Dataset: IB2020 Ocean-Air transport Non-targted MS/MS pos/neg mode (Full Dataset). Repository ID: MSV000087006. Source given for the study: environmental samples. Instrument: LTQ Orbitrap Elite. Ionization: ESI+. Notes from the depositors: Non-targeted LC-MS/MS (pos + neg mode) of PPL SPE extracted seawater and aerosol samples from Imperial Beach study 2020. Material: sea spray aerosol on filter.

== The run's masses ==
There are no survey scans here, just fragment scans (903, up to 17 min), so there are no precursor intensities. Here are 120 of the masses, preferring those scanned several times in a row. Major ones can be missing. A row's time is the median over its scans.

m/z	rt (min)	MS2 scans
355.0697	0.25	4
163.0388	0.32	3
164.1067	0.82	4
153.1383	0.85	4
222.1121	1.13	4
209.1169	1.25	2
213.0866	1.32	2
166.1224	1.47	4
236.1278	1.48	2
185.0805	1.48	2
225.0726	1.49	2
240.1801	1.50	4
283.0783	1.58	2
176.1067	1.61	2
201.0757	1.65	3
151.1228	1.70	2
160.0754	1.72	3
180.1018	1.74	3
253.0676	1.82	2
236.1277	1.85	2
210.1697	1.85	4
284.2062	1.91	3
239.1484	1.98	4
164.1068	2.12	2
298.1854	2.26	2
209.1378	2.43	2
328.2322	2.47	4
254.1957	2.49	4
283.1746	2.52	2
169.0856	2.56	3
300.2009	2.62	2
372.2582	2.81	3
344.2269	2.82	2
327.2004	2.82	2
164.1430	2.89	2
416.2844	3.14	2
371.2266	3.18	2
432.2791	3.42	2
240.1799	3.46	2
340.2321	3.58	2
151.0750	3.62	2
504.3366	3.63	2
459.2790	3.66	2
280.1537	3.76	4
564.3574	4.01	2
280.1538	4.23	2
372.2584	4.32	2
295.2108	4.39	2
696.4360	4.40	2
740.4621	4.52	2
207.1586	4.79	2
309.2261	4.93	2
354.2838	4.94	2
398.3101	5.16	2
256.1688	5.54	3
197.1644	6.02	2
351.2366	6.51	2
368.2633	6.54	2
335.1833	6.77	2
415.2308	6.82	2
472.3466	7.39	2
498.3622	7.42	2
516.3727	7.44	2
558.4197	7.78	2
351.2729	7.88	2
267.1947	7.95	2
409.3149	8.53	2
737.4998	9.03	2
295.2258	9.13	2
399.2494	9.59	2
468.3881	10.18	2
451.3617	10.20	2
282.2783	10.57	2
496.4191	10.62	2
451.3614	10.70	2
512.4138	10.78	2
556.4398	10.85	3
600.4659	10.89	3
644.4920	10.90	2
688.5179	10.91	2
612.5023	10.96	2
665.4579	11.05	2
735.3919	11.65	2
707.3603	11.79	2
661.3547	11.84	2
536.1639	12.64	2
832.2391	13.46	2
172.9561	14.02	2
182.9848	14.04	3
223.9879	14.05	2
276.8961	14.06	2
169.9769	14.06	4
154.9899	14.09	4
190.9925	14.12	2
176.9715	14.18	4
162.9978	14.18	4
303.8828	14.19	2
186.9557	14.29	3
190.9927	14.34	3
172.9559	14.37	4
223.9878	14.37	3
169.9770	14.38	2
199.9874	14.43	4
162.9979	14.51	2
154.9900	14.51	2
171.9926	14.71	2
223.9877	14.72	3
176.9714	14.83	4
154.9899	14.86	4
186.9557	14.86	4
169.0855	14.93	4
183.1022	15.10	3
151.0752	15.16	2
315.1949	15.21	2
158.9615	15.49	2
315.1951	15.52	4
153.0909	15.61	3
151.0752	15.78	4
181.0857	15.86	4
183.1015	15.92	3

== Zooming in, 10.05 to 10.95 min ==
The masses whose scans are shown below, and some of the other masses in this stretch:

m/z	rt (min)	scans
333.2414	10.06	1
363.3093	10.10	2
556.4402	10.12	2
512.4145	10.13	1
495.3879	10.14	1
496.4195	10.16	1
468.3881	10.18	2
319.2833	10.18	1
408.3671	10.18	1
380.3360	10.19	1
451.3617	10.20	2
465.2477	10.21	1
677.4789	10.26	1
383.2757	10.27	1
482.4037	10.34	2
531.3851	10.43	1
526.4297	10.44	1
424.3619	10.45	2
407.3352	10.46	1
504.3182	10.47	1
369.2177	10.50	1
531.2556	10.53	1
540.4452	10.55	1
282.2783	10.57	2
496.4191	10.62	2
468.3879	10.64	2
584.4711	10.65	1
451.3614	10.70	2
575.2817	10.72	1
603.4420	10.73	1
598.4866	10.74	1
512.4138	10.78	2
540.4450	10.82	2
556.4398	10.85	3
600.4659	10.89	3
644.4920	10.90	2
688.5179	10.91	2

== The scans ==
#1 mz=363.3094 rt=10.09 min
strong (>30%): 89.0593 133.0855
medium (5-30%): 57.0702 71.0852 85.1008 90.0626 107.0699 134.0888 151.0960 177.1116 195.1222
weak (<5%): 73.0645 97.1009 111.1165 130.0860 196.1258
[M+H]+ of C20H42O5; a weak lead is 3,6,9,12-Tetraoxatetracosan-1-ol, CCCCCCCCCCCCOCCOCCOCCOCCO or something close to it. Class: Organooxygen compounds.
Peak formulas, by exact mass: m/z 195.1222 C8H19O5+; m/z 151.0960 C6H15O4+; m/z 107.0699 C4H11O3+; m/z 85.1008 C6H13+; m/z 71.0852 C5H11+; m/z 57.0702 C4H9+

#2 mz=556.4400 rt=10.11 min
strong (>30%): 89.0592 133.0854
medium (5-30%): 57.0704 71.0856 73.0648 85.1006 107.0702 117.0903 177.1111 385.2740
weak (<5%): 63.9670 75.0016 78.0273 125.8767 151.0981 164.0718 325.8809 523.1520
[M+NH4]+ of C28H58O9; probably Octaethylene glycol monododecyl ether, CCCCCCCCCCCCOCCOCCOCCOCCOCCOCCOCCOCCO or a near isomer. Class: Organooxygen compounds.
Peak formulas, by exact mass: m/z 177.1111 C8H17O4+; m/z 133.0854 C6H13O3+; m/z 117.0903 C6H13O2+; m/z 107.0702 C4H11O3+; m/z 89.0592 C4H9O2+; m/z 85.1006 C6H13+; m/z 73.0648 C4H9O+; m/z 71.0856 C5H11+; m/z 57.0704 C4H9+

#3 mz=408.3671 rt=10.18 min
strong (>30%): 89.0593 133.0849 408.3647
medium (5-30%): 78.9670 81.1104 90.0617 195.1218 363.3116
Ion C22H50NO5+, likely [M+NH4]+ of C22H46O5; structure open.
Peak formulas, by exact mass: m/z 408.3647 C22H50NO5+ precursor; m/z 195.1218 C8H19O5+
Structure candidates for C22H46O5 [M+NH4]+, most likely first: 2-[2-[2-(2-tetradecoxyethoxy)ethoxy]ethoxy]ethanol, CCCCCCCCCCCCCCOCCOCCOCCOCCO 0.52; something else 0.48

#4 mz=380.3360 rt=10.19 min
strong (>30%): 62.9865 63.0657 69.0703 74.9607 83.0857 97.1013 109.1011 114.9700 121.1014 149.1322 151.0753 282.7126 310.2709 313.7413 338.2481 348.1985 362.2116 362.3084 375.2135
Ion formula probably C20H46NO5+. This ion alone may not settle the call.

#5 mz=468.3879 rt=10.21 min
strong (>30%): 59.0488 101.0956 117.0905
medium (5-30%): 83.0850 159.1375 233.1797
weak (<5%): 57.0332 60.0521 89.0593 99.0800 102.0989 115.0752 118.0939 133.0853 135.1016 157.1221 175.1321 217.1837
Ion C24H54NO7+, likely [M+NH4]+ of C24H50O7; structure open. Class: Organooxygen compounds.
Peak formulas, by exact mass: m/z 175.1321 C9H19O3+; m/z 159.1375 C9H19O2+; m/z 117.0905 C6H13O2+; m/z 101.0956 C6H13O+; m/z 83.0850 C6H11+; m/z 59.0488 C3H7O+

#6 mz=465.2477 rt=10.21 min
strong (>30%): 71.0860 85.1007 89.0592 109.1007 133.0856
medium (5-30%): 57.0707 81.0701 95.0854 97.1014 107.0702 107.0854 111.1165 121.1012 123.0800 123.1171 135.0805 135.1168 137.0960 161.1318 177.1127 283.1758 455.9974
Ion formula probably C25H37O8+.
Peak formulas, by exact mass: m/z 161.1318 C12H17+; m/z 137.0960 C9H13O+; m/z 135.1168 C10H15+; m/z 135.0805 C9H11O+; m/z 133.0856 C6H13O3+; m/z 123.1171 C9H15+; m/z 123.0800 C8H11O+; m/z 121.1012 C9H13+; m/z 111.1165 C8H15+; m/z 109.1007 C8H13+; m/z 107.0854 C8H11+; m/z 107.0702 C4H11O3+; m/z 97.1014 C7H13+; m/z 95.0854 C7H11+; m/z 89.0592 C4H9O2+; m/z 85.1007 C6H13+; m/z 81.0701 C6H9+; m/z 71.0860 C5H11+

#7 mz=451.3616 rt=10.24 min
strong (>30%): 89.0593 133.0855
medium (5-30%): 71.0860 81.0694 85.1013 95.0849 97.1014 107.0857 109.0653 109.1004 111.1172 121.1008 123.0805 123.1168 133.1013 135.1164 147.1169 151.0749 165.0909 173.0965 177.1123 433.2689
Appears at about the same time as scan 5, and together they fit one molecule, C24H50O7, as [M+NH4]+ there and [M+H]+ here. So this ion is probably C24H51O7+.
Peak formulas, by exact mass: m/z 173.0965 C12H13O+; m/z 165.0909 C10H13O2+; m/z 151.0749 C9H11O2+; m/z 147.1169 C11H15+; m/z 135.1164 C10H15+; m/z 133.1013 C10H13+; m/z 123.1168 C9H15+; m/z 123.0805 C8H11O+; m/z 121.1008 C9H13+; m/z 111.1172 C8H15+; m/z 109.1004 C8H13+; m/z 109.0653 C7H9O+; m/z 107.0857 C8H11+; m/z 97.1014 C7H13+; m/z 95.0849 C7H11+; m/z 85.1013 C6H13+; m/z 81.0694 C6H9+; m/z 71.0860 C5H11+
Structure candidates for C24H50O7 [M+H]+, most likely first: Hexaethylene glycol monododecyl ether, CCCCCCCCCCCCOCCOCCOCCOCCOCCOCCO 0.45; something else 0.55

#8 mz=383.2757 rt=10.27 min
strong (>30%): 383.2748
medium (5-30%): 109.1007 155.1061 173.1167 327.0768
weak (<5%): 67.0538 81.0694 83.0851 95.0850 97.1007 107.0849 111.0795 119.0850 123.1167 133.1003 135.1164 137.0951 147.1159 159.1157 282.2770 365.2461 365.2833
Ion formula probably C20H40NaO5+.
Peak formulas, by exact mass: m/z 383.2748 C20H40NaO5+ precursor; m/z 173.1167 C9H17O3+; m/z 159.1157 C12H15+; m/z 155.1061 C9H15O2+; m/z 147.1159 C11H15+; m/z 137.0951 C9H13O+; m/z 135.1164 C10H15+; m/z 133.1003 C10H13+; m/z 123.1167 C9H15+; m/z 119.0850 C9H11+; m/z 111.0795 C7H11O+; m/z 109.1007 C8H13+; m/z 107.0849 C8H11+; m/z 97.1007 C7H13+; m/z 95.0850 C7H11+; m/z 83.0851 C6H11+; m/z 81.0694 C6H9+; m/z 67.0538 C5H7+

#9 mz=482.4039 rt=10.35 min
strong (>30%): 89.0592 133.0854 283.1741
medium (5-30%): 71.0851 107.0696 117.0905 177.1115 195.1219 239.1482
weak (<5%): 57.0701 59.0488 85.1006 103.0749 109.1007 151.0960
Ion C25H56NO7+, likely [M+NH4]+ of C25H52O7; structure open. Class: Organooxygen compounds.
Peak formulas, by exact mass: m/z 283.1741 C12H27O7+; m/z 239.1482 C10H23O6+; m/z 195.1219 C8H19O5+; m/z 151.0960 C6H15O4+; m/z 117.0905 C6H13O2+; m/z 107.0696 C4H11O3+; m/z 85.1006 C6H13+; m/z 71.0851 C5H11+
Structure candidates for C25H52O7 [M+NH4]+, most likely first: CCCCCCCCCCCCCOCCOCCOCCOCCOCCOCCO 0.27; CCCCCCCCCCCC(C)OCCOCCOCCOCCOCCOCCO (in silico) 0.08; something else 0.65

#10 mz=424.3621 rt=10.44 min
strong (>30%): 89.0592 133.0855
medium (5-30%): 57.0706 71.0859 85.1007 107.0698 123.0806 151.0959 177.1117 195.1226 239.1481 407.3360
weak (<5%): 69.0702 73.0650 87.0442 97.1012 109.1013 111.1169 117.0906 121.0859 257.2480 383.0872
[M+NH4]+ of C22H46O6; probably Laureth-5, CCCCCCCCCCCCOCCOCCOCCOCCOCCO or a near isomer. Class: Organooxygen compounds.
Peak formulas, by exact mass: m/z 407.3360 C22H47O6+ loss of NH3; m/z 239.1481 C10H23O6+; m/z 195.1226 C8H19O5+; m/z 151.0959 C6H15O4+; m/z 123.0806 C8H11O+; m/z 107.0698 C4H11O3+; m/z 85.1007 C6H13+; m/z 71.0859 C5H11+; m/z 57.0706 C4H9+

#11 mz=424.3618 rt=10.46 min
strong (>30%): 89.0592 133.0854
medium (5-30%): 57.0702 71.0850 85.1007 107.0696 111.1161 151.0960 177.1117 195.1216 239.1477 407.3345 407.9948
[M+NH4]+ of C22H46O6; probably Laureth-5, CCCCCCCCCCCCOCCOCCOCCOCCOCCO or a near isomer. Class: Organooxygen compounds.
Peak formulas, by exact mass: m/z 407.3345 C22H47O6+ loss of NH3; m/z 239.1477 C10H23O6+; m/z 195.1216 C8H19O5+; m/z 151.0960 C6H15O4+; m/z 111.1161 C8H15+; m/z 107.0696 C4H11O3+; m/z 85.1007 C6H13+; m/z 71.0850 C5H11+; m/z 57.0702 C4H9+
Structure candidates for C22H46O6 [M+NH4]+, most likely first: Laureth-5, CCCCCCCCCCCCOCCOCCOCCOCCOCCO 0.48; CCCCCCCCCCC(C)OCCOCCOCCOCCOCCO 0.17; CCCCCCCCCC(CC)OCCOCCOCCOCCOCCO 0.09; CCCCCCCC(CCCC)OCCOCCOCCOCCOCCO 0.04; something else 0.22

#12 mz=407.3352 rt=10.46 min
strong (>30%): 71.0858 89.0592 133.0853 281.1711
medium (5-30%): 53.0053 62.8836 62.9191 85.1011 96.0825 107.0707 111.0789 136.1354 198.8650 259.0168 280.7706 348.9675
Elutes with scan 10, and together they fit one molecule, C22H46O6, as [M+NH4]+ there and [M+H]+ here. The ion is then C22H47O6+.
Peak formulas, by exact mass: m/z 107.0707 C4H11O3+; m/z 85.1011 C6H13+; m/z 71.0858 C5H11+

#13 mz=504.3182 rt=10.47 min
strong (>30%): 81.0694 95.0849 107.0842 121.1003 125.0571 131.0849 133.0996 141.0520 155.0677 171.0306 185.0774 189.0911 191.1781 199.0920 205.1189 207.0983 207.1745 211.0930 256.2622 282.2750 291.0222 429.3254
Likely siloxane background ion. This scan alone may not settle the call.

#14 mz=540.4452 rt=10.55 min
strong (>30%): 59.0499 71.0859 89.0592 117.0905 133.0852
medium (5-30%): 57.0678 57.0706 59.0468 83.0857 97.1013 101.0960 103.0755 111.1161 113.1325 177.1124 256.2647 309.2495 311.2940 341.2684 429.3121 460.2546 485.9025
[M+NH4]+ of C28H58O8; a weak lead is CCCCCCCCCCCCOCC(C)OCC(C)OCCOCCOCCOCCOCCO or something close to it. Class: Organooxygen compounds.
Peak formulas, by exact mass: m/z 117.0905 C6H13O2+; m/z 113.1325 C8H17+; m/z 111.1161 C8H15+; m/z 103.0755 C5H11O2+; m/z 101.0960 C6H13O+; m/z 97.1013 C7H13+; m/z 83.0857 C6H11+; m/z 71.0859 C5H11+; m/z 59.0499 C3H7O+; m/z 57.0706 C4H9+

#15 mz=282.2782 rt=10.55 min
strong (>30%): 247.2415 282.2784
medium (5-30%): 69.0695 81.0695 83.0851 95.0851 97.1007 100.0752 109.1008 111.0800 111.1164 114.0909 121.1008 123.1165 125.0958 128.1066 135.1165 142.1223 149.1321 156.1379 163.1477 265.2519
A weak lead: FA 18:1 amide, C18H35NO, [M+H]+.
Peak formulas, by exact mass: m/z 282.2784 C18H36NO+ precursor; m/z 265.2519 C18H33O+ loss of NH3; m/z 247.2415 C18H31+ loss of H2O + NH3; m/z 156.1379 C9H18NO+; m/z 149.1321 C11H17+; m/z 142.1223 C8H16NO+; m/z 135.1165 C10H15+; m/z 128.1066 C7H14NO+; m/z 125.0958 C8H13O+; m/z 123.1165 C9H15+; m/z 121.1008 C9H13+; m/z 114.0909 C6H12NO+; m/z 111.1164 C8H15+; m/z 111.0800 C7H11O+; m/z 109.1008 C8H13+; m/z 100.0752 C5H10NO+; m/z 97.1007 C7H13+; m/z 95.0851 C7H11+; m/z 83.0851 C6H11+; m/z 81.0695 C6H9+; m/z 69.0695 C5H9+

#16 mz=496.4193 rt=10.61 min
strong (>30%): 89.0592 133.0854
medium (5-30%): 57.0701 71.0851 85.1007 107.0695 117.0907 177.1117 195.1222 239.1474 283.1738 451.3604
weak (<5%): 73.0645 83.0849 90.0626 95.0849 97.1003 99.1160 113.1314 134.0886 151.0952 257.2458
Ion C26H58NO7+, likely [M+NH4]+ of C26H54O7; structure open.
Peak formulas, by exact mass: m/z 451.3604 C24H51O7+ loss of C2H7N; m/z 283.1738 C12H27O7+; m/z 257.2458 C16H33O2+; m/z 239.1474 C10H23O6+; m/z 195.1222 C8H19O5+; m/z 151.0952 C6H15O4+; m/z 117.0907 C6H13O2+; m/z 113.1314 C8H17+; m/z 107.0695 C4H11O3+; m/z 85.1007 C6H13+; m/z 71.0851 C5H11+; m/z 57.0701 C4H9+

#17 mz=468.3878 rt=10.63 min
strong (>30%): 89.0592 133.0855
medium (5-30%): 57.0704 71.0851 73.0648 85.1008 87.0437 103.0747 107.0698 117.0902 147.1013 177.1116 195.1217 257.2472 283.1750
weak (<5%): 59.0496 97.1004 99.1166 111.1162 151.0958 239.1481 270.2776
[M+NH4]+ of C24H50O7; a weak lead is Hexaethylene glycol monododecyl ether, CCCCCCCCCCCCOCCOCCOCCOCCOCCOCCO or something close to it. Class: Organooxygen compounds.
Peak formulas, by exact mass: m/z 283.1750 C12H27O7+; m/z 257.2472 C16H33O2+; m/z 239.1481 C10H23O6+; m/z 195.1217 C8H19O5+; m/z 147.1013 C7H15O3+; m/z 117.0902 C6H13O2+; m/z 107.0698 C4H11O3+; m/z 103.0747 C5H11O2+; m/z 87.0437 C4H7O2+; m/z 85.1008 C6H13+; m/z 73.0648 C4H9O+; m/z 71.0851 C5H11+; m/z 59.0496 C3H7O+; m/z 57.0704 C4H9+
Structure candidates for C24H50O7 [M+NH4]+, most likely first: Hexaethylene glycol monododecyl ether, CCCCCCCCCCCCOCCOCCOCCOCCOCCOCCO 0.44; CCCCCCCCCCC(C)OCCOCCOCCOCCOCCOCCO (in silico) 0.03; something else 0.53

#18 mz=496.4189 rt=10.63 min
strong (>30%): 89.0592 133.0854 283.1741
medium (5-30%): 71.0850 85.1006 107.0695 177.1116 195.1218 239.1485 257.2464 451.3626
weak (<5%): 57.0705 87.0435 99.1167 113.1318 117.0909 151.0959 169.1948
Ion C26H58NO7+, likely [M+NH4]+ of C26H54O7; structure open.
Peak formulas, by exact mass: m/z 451.3626 C24H51O7+ loss of C2H7N; m/z 283.1741 C12H27O7+; m/z 257.2464 C16H33O2+; m/z 239.1485 C10H23O6+; m/z 195.1218 C8H19O5+; m/z 151.0959 C6H15O4+; m/z 117.0909 C6H13O2+; m/z 107.0695 C4H11O3+; m/z 85.1006 C6H13+; m/z 71.0850 C5H11+; m/z 57.0705 C4H9+

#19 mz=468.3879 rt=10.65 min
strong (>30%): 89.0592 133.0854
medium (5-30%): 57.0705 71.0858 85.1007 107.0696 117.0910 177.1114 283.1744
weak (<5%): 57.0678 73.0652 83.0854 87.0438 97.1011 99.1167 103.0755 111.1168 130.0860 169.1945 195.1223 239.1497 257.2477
[M+NH4]+ of C24H50O7; a weak lead is Hexaethylene glycol monododecyl ether, CCCCCCCCCCCCOCCOCCOCCOCCOCCOCCO or something close to it. Class: Organooxygen compounds.
Peak formulas, by exact mass: m/z 283.1744 C12H27O7+; m/z 257.2477 C16H33O2+; m/z 117.0910 C6H13O2+; m/z 107.0696 C4H11O3+; m/z 97.1011 C7H13+; m/z 85.1007 C6H13+; m/z 71.0858 C5H11+; m/z 57.0705 C4H9+

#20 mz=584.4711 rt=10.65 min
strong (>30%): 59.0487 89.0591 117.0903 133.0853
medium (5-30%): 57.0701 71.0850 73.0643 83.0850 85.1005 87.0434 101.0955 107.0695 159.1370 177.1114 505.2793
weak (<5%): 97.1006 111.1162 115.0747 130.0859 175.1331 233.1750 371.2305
Ion C30H66NO9+, likely [M+NH4]+ of C30H62O9; structure open. Class: Organooxygen compounds.
Peak formulas, by exact mass: m/z 177.1114 C8H17O4+; m/z 175.1331 C9H19O3+; m/z 159.1370 C9H19O2+; m/z 133.0853 C6H13O3+; m/z 117.0903 C6H13O2+; m/z 107.0695 C4H11O3+; m/z 101.0955 C6H13O+; m/z 97.1006 C7H13+; m/z 89.0591 C4H9O2+; m/z 87.0434 C4H7O2+; m/z 85.1005 C6H13+; m/z 83.0850 C6H11+; m/z 73.0643 C4H9O+; m/z 71.0850 C5H11+; m/z 59.0487 C3H7O+; m/z 57.0701 C4H9+
Structure candidates for C30H62O9 [M+NH4]+, most likely first: CCCCCCCCCCCCCCOCCOCCOCCOCCOCCOCCOCCOCCO 0.52; something else 0.48

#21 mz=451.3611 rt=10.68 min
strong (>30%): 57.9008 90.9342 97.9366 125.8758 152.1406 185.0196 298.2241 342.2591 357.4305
Ion formula C24H51O7+; adduct and structure open. This scan alone may not settle the call.

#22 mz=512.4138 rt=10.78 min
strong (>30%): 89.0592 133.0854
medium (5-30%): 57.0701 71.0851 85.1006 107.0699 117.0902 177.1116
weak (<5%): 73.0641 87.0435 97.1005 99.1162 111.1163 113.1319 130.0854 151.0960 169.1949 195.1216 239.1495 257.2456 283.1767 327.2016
[M+NH4]+ of C26H54O8; a weak lead is Dodecylheptaglycol, CCCCCCCCCCCCOCCOCCOCCOCCOCCOCCOCCO or something close to it. Class: Organooxygen compounds.
Peak formulas, by exact mass: m/z 327.2016 C14H31O8+; m/z 257.2456 C16H33O2+; m/z 177.1116 C8H17O4+; m/z 133.0854 C6H13O3+; m/z 117.0902 C6H13O2+; m/z 107.0699 C4H11O3+; m/z 97.1005 C7H13+; m/z 89.0592 C4H9O2+; m/z 87.0435 C4H7O2+; m/z 85.1006 C6H13+; m/z 73.0641 C4H9O+; m/z 71.0851 C5H11+; m/z 57.0701 C4H9+

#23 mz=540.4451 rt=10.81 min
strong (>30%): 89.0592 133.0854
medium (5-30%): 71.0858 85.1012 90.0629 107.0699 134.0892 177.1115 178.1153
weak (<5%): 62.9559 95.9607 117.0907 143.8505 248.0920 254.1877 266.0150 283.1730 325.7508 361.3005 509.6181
Ion C28H62NO8+, likely [M+NH4]+ of C28H58O8; structure open. Class: Organooxygen compounds.
Peak formulas, by exact mass: m/z 117.0907 C6H13O2+; m/z 107.0699 C4H11O3+; m/z 85.1012 C6H13+; m/z 71.0858 C5H11+
Structure candidates for C28H58O8 [M+NH4]+, most likely first: CCCCCCCCCCCCCCOCCOCCOCCOCCOCCOCCOCCO 0.38; CCCCCCCCCCCCC(C)OCCOCCOCCOCCOCCOCCOCCO (in silico) 0.08; something else 0.54

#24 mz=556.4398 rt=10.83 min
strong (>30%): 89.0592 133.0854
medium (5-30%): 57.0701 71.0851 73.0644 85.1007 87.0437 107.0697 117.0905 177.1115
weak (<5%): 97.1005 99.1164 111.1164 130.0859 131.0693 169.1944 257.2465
[M+NH4]+ of C28H58O9; a weak lead is Octaethylene glycol monododecyl ether, CCCCCCCCCCCCOCCOCCOCCOCCOCCOCCOCCOCCO or something close to it. Class: Organooxygen compounds.
Peak formulas, by exact mass: m/z 177.1115 C8H17O4+; m/z 133.0854 C6H13O3+; m/z 117.0905 C6H13O2+; m/z 107.0697 C4H11O3+; m/z 97.1005 C7H13+; m/z 89.0592 C4H9O2+; m/z 87.0437 C4H7O2+; m/z 85.1007 C6H13+; m/z 73.0644 C4H9O+; m/z 71.0851 C5H11+; m/z 57.0701 C4H9+

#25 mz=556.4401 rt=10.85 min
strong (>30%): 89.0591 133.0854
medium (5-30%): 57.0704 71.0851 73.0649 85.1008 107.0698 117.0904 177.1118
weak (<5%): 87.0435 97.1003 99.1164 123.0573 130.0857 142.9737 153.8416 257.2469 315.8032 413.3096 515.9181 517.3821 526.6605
[M+NH4]+ of C28H58O9; probably Octaethylene glycol monododecyl ether, CCCCCCCCCCCCOCCOCCOCCOCCOCCOCCOCCOCCO or a near isomer. Class: Organooxygen compounds.
Peak formulas, by exact mass: m/z 257.2469 C16H33O2+; m/z 177.1118 C8H17O4+; m/z 133.0854 C6H13O3+; m/z 117.0904 C6H13O2+; m/z 107.0698 C4H11O3+; m/z 97.1003 C7H13+; m/z 89.0591 C4H9O2+; m/z 85.1008 C6H13+; m/z 73.0649 C4H9O+; m/z 71.0851 C5H11+; m/z 57.0704 C4H9+

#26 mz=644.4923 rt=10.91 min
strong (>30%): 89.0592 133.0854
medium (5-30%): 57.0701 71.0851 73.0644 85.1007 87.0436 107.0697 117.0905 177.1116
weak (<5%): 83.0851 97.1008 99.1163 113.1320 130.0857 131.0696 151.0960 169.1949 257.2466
[M+NH4]+ of C32H66O11; a weak lead is CCCCCCCCCCCCOCCOCCOCCOCCOCCOCCOCCOCCOCCOCCO or something close to it. Class: Organooxygen compounds.
Peak formulas, by exact mass: m/z 177.1116 C8H17O4+; m/z 133.0854 C6H13O3+; m/z 117.0905 C6H13O2+; m/z 107.0697 C4H11O3+; m/z 89.0592 C4H9O2+; m/z 87.0436 C4H7O2+; m/z 85.1007 C6H13+; m/z 73.0644 C4H9O+; m/z 71.0851 C5H11+; m/z 57.0701 C4H9+

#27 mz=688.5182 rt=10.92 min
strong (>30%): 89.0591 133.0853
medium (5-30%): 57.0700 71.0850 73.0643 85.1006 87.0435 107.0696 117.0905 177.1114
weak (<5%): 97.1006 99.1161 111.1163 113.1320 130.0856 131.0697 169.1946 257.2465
[M+NH4]+ of C34H70O12; a weak lead is CCCCCCCCCCCCOCCOCCOCCOCCOCCOCCOCCOCCOCCOCCOCCO or something close to it. Class: Organooxygen compounds.
Peak formulas, by exact mass: m/z 177.1114 C8H17O4+; m/z 133.0853 C6H13O3+; m/z 117.0905 C6H13O2+; m/z 107.0696 C4H11O3+; m/z 89.0591 C4H9O2+; m/z 87.0435 C4H7O2+; m/z 85.1006 C6H13+; m/z 73.0643 C4H9O+; m/z 71.0850 C5H11+; m/z 57.0700 C4H9+

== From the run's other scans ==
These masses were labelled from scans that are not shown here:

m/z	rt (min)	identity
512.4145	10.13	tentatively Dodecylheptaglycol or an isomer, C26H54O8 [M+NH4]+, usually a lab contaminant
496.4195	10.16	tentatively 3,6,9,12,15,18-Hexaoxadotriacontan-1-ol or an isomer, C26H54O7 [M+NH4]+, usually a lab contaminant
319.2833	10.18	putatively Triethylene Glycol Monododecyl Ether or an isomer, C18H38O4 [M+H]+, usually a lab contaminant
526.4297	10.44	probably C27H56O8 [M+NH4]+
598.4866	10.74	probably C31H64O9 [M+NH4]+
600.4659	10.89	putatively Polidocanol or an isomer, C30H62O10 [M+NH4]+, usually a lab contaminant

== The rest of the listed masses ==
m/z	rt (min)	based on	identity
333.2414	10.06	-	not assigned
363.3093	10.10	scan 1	tentatively 3,6,9,12-Tetraoxatetracosan-1-ol or an isomer, C20H42O5 [M+H]+, usually a lab contaminant
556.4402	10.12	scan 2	likely Octaethylene glycol monododecyl ether or an isomer, C28H58O9 [M+NH4]+, usually a lab contaminant
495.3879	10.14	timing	probably [M+H]+ of the molecule that gives 512.4145 (tentatively Dodecylheptaglycol or an isomer), usually a lab contaminant
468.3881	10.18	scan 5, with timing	probably [M+NH4]+ of the molecule that gives 451.3617 (C24H50O7), in a PEG-type series, so probably a contaminant
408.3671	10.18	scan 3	probably C22H46O5 [M+NH4]+
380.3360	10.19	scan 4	tentatively C20H46NO5+, in a PEG-type series, so probably a contaminant
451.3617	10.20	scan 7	probably C24H50O7 [M+H]+, in a PEG-type series, so probably a contaminant
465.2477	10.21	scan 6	tentatively C25H37O8+
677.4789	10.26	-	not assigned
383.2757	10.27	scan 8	tentatively C20H40NaO5+
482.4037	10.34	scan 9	probably C25H52O7 [M+NH4]+
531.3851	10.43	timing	probably [M+Na]+ of the molecule that gives 526.4297 (C27H56O8)
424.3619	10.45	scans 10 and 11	likely Laureth-5 or an isomer, C22H46O6 [M+NH4]+, usually a lab contaminant
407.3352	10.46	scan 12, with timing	probably [M+H]+ of the molecule that gives 424.3619 (likely Laureth-5 or an isomer), usually a lab contaminant
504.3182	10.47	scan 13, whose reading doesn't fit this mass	not assigned
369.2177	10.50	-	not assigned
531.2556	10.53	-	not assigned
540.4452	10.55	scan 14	tentatively CCCCCCCCCCCCOCC(C)OCC(C)OCCOCCOCCOCCOCCO or an isomer, C28H58O8 [M+NH4]+, usually a lab contaminant
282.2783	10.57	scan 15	tentatively FA 18:1 amide, C18H35NO [M+H]+, usually a lab contaminant
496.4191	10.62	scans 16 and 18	probably C26H54O7 [M+NH4]+
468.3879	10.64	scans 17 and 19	tentatively Hexaethylene glycol monododecyl ether or an isomer, C24H50O7 [M+NH4]+, usually a lab contaminant
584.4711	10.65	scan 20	probably C30H62O9 [M+NH4]+
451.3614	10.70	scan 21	probably C24H51O7+, in a PEG-type series, so probably a contaminant
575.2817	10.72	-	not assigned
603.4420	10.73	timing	probably [M+Na]+ of the molecule that gives 598.4866 (C31H64O9)
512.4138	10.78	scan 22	tentatively Dodecylheptaglycol or an isomer, C26H54O8 [M+NH4]+, usually a lab contaminant
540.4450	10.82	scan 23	probably C28H58O8 [M+NH4]+
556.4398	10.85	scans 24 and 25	likely Octaethylene glycol monododecyl ether or an isomer, C28H58O9 [M+NH4]+, usually a lab contaminant
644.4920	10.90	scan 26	tentatively CCCCCCCCCCCCOCCOCCOCCOCCOCCOCCOCCOCCOCCOCCO or an isomer, C32H66O11 [M+NH4]+, usually a lab contaminant
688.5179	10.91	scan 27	tentatively CCCCCCCCCCCCOCCOCCOCCOCCOCCOCCOCCOCCOCCOCCOCCO or an isomer, C34H70O12 [M+NH4]+, usually a lab contaminant

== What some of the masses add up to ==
- At 10.13 min, 2 masses probably come from one molecule, tentatively Dodecylheptaglycol or an isomer (C26H54O8), usually a lab contaminant: 512.4145 [M+NH4]+ and 495.3879 [M+H]+.
- At 10.20 min, 2 masses probably come from one molecule, C24H50O7, in a PEG-type series, so probably a contaminant: 451.3617 [M+H]+ and 468.3881 [M+NH4]+.
- At 10.44 min, 2 masses probably come from one molecule, C27H56O8: 526.4297 [M+NH4]+ and 531.3851 [M+Na]+.
- At 10.45 min, 2 masses probably come from one molecule, likely Laureth-5 or an isomer (C22H46O6), usually a lab contaminant: 424.3619 [M+NH4]+ and 407.3352 [M+H]+.
- At 10.74 min, 2 masses probably come from one molecule, C31H64O9: 598.4866 [M+NH4]+ and 603.4420 [M+Na]+.